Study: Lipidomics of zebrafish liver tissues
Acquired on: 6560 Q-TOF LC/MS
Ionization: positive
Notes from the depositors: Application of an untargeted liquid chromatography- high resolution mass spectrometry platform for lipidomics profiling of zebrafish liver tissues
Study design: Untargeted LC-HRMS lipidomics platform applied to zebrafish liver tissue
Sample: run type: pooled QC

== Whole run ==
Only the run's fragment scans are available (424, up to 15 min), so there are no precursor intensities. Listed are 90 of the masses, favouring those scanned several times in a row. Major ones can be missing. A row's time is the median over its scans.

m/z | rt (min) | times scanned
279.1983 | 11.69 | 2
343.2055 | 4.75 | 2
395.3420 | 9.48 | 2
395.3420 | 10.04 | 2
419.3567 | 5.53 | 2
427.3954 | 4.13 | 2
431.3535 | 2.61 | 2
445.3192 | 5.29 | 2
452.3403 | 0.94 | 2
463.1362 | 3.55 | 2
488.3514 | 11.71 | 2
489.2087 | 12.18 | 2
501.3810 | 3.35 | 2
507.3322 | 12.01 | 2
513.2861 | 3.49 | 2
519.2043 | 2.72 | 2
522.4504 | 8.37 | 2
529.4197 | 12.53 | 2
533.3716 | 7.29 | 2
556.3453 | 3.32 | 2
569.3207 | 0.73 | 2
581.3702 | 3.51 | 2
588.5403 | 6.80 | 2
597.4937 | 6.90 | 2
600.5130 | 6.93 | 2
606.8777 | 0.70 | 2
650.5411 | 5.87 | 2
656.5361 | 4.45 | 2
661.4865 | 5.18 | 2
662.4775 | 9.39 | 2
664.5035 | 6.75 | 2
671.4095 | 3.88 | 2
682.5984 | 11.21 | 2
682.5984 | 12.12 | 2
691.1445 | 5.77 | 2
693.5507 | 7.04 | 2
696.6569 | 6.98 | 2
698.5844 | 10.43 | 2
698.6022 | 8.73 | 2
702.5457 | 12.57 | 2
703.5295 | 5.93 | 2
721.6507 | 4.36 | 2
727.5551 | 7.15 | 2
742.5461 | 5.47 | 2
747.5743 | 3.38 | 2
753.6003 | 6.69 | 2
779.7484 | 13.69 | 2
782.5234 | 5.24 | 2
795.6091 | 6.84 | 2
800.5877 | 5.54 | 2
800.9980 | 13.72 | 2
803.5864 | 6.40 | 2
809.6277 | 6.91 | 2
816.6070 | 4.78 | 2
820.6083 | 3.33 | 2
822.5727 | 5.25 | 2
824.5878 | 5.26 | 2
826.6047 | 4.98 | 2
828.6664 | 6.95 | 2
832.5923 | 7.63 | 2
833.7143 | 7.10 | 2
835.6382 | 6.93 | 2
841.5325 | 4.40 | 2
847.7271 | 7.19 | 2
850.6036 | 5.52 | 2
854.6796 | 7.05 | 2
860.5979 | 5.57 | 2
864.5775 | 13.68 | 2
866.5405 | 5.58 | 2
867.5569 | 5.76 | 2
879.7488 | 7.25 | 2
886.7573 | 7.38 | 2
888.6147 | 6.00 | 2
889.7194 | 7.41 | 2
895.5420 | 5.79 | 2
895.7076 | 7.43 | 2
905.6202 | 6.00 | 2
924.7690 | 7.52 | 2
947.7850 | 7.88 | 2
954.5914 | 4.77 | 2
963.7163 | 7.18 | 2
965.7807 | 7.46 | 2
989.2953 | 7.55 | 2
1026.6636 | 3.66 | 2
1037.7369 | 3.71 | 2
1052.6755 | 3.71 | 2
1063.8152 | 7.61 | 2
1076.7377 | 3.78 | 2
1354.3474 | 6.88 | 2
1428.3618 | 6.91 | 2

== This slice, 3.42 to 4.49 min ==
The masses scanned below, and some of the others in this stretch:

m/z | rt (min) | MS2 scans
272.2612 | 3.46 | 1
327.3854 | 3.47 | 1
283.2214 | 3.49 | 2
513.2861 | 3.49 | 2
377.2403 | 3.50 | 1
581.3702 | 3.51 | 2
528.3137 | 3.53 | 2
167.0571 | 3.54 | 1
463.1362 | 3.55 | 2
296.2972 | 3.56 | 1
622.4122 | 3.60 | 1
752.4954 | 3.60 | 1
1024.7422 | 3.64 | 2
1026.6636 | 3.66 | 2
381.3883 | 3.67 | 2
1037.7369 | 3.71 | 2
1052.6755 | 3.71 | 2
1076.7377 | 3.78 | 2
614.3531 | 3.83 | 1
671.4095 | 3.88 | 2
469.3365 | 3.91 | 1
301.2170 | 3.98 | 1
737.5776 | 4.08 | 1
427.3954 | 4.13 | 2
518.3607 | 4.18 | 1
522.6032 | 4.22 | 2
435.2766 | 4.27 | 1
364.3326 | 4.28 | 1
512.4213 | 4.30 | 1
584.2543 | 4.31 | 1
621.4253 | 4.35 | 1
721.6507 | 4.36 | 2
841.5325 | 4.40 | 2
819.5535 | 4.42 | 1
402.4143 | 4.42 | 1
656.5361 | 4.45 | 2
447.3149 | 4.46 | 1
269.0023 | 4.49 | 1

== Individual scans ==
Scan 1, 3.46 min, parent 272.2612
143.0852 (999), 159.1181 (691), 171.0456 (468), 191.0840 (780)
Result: Tentative composition C16H34NO2+.

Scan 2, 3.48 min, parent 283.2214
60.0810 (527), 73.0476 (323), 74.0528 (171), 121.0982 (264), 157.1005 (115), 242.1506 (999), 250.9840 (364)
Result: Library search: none. Formula: undetermined. Low-mass fragments fit 60.0810 C3H10N+.

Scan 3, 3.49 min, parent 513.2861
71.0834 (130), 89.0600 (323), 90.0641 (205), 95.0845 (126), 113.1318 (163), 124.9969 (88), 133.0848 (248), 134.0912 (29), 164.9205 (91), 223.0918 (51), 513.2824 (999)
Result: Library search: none. Formula: undetermined. Low-mass fragments fit 113.1318 C8H17+, 89.0600 C4H9O2+.

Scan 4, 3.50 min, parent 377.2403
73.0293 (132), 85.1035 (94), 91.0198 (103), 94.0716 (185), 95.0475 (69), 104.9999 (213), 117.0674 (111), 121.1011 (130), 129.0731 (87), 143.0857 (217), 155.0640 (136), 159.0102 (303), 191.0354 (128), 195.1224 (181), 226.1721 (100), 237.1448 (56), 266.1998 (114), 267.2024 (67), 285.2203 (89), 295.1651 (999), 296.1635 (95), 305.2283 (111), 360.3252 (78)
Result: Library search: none. Formula: undetermined. Low-mass fragments fit 143.0857 C11H11+, 121.1011 C9H13+, 73.0293 C3H5O2+.

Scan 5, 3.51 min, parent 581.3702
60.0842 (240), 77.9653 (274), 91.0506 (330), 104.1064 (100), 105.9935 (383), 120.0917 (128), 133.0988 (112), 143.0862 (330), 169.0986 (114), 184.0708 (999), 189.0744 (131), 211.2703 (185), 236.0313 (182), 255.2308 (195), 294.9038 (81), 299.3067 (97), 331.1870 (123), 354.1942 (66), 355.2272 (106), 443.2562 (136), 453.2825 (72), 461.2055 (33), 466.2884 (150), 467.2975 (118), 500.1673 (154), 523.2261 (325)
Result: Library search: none. Formula: undetermined. Low-mass fragments fit 143.0862 C11H11+, 104.1064 C5H14NO+.

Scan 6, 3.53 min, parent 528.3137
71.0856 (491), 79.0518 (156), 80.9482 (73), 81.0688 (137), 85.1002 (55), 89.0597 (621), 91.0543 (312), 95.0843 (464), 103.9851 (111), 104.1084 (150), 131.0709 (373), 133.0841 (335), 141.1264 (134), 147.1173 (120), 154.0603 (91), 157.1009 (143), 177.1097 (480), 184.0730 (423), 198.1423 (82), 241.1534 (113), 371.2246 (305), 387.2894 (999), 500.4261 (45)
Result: Peaks explained: 387.2894 C25H39O3+, 184.0730 C5H15NO4P+, 131.0709 C6H11O3+, 95.0843 C7H11+, 91.0543 C7H7+, 71.0856 C5H11+. Tentative composition C27H47NO7P+.

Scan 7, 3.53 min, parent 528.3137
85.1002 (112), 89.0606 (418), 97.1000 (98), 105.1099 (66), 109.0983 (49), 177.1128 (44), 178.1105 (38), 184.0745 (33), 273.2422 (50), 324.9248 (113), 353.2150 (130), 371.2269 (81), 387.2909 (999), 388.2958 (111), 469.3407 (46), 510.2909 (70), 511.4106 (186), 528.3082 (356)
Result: Peaks explained: 387.2909 C25H39O3+, 97.1000 C7H13+, 85.1002 C6H13+. Fragments are those of a lysophosphatidylethanolamine. Mass fits LPE 22:5, C27H46NO7P, as [M+H]+. Double-bond position and branching are not determined.

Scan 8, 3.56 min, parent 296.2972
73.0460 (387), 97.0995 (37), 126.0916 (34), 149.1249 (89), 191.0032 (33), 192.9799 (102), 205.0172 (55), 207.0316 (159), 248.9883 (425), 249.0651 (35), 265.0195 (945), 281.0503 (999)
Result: Reads as siloxane background ion.

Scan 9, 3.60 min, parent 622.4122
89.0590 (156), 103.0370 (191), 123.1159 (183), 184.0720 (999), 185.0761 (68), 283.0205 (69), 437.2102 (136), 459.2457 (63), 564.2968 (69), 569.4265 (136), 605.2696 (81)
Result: Assigned product ions: 283.0205 C8H12O9P+, 184.0720 C5H15NO4P+, 123.1159 C9H15+. A weak lead: PC 23:1;O, C31H60NO9P, [M+H]+.

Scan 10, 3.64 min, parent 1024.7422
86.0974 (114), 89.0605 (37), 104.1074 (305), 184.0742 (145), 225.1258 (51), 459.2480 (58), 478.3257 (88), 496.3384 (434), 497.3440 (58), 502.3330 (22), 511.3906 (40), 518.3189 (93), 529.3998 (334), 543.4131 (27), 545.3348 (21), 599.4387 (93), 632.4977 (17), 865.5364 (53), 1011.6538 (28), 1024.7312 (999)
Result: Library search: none. Formula: undetermined. Low-mass fragments fit 104.1074 C5H14NO+, 89.0605 C4H9O2+, 86.0974 C5H12N+.

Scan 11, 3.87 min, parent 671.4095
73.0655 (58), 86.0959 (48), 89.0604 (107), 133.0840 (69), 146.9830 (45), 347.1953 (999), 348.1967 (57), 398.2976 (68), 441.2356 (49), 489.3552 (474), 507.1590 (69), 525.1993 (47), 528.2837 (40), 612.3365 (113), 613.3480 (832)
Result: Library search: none. Formula: undetermined. Low-mass fragments fit 89.0604 C4H9O2+, 73.0655 C4H9O+.

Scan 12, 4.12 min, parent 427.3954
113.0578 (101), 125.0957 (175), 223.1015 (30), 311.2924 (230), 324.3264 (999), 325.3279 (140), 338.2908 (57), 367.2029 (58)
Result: Assigned product ions: 324.3264 C21H42NO+, 311.2924 C20H39O2+, 125.0957 C8H13O+. Tentatively carboxymethyl-dimethyl-[3-(octadecanoylamino)propyl]azanium, CCCCCCCCCCCCCCCCCC(=O)NCCC[N+](C)(C)CC(=O)[O-] or a related isomer (C25H50N2O3, [M+H]+).

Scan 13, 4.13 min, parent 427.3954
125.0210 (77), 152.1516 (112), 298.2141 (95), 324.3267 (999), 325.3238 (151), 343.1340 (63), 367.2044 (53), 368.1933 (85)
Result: Tentatively carboxymethyl-dimethyl-[3-(octadecanoylamino)propyl]azanium, CCCCCCCCCCCCCCCCCC(=O)NCCC[N+](C)(C)CC(=O)[O-] or a related isomer (C25H50N2O3, [M+H]+). A better scan would help confirm this.

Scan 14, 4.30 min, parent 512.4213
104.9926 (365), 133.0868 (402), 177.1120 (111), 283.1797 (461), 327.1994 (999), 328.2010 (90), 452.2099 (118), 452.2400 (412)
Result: Assigned ions: 327.1994 C14H31O8+, 177.1120 C8H17O4+, 133.0868 C6H13O3+. C26H58NO8+; most likely C26H54O8 as [M+NH4]+. No structure assigned.
Ranked candidates for C26H54O8 [M+NH4]+: 0.43 Dodecylheptaglycol, CCCCCCCCCCCCOCCOCCOCCOCCOCCOCCOCCO; 0.57 not listed

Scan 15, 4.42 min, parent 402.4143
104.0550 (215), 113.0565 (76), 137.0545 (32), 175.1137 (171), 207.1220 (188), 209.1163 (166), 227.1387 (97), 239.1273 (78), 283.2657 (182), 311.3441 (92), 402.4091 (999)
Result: Tentative composition C28H52N+. A better scan would help confirm this.

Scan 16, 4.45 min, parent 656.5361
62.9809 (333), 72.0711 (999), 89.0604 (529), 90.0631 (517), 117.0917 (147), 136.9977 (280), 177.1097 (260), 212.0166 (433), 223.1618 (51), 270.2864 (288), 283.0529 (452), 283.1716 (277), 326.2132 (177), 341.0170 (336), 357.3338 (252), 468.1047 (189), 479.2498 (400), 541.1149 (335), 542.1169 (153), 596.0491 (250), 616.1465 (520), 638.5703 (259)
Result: Tentative composition C34H74NO10+. This spectrum alone may not be enough to confirm it. Some main peaks are unassigned, so the spectrum may be mixed.

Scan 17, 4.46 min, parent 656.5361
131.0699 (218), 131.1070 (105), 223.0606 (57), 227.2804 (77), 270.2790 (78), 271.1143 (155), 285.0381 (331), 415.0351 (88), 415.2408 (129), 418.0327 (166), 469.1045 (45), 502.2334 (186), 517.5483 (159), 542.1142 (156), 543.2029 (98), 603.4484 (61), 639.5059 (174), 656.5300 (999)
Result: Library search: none. Formula: undetermined. Precursor loses NH3 to 639.5059. Low-mass fragments fit 131.1070 C7H15O2+.

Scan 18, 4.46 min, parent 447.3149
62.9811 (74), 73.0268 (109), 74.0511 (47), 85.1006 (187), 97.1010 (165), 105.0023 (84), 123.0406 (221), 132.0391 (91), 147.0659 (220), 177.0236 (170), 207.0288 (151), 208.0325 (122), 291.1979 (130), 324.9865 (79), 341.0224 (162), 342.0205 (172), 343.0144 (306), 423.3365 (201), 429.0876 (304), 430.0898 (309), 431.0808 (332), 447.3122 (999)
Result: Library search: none. Formula: undetermined. Low-mass fragments fit 97.1010 C7H13+, 85.1006 C6H13+.

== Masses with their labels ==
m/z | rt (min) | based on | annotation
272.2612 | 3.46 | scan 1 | tentatively C16H34NO2+
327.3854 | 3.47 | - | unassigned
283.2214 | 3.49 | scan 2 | unassigned
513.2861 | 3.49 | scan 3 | unassigned
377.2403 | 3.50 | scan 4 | unassigned
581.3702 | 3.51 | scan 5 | unassigned
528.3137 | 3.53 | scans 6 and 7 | LPE 22:5, C27H46NO7P [M+H]+
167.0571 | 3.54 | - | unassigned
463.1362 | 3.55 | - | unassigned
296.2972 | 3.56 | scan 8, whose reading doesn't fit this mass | unassigned
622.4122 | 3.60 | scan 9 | tentatively PC 23:1;O, C31H60NO9P [M+H]+
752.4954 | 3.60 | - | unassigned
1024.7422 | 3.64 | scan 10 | unassigned
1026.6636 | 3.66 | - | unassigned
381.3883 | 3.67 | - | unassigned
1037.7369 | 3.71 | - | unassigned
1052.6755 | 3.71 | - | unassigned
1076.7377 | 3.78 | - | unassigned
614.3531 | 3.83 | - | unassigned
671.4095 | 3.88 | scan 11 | unassigned
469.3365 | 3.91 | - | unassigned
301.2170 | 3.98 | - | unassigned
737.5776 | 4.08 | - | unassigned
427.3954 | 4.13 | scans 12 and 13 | tentatively carboxymethyl-dimethyl-[3-(octadecanoylamino)propyl]azanium or an isomer, C25H50N2O3 [M+H]+, usually a lab contaminant
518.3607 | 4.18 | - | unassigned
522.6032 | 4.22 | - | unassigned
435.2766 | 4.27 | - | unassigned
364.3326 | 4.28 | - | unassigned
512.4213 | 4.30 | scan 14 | probably C26H54O8 [M+NH4]+
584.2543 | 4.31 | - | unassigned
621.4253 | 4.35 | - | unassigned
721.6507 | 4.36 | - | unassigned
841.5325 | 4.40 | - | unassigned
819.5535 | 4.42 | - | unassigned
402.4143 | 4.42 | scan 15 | tentatively C28H52N+
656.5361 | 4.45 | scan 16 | tentatively C34H74NO10+ (the spectrum may be mixed)
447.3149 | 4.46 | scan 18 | unassigned
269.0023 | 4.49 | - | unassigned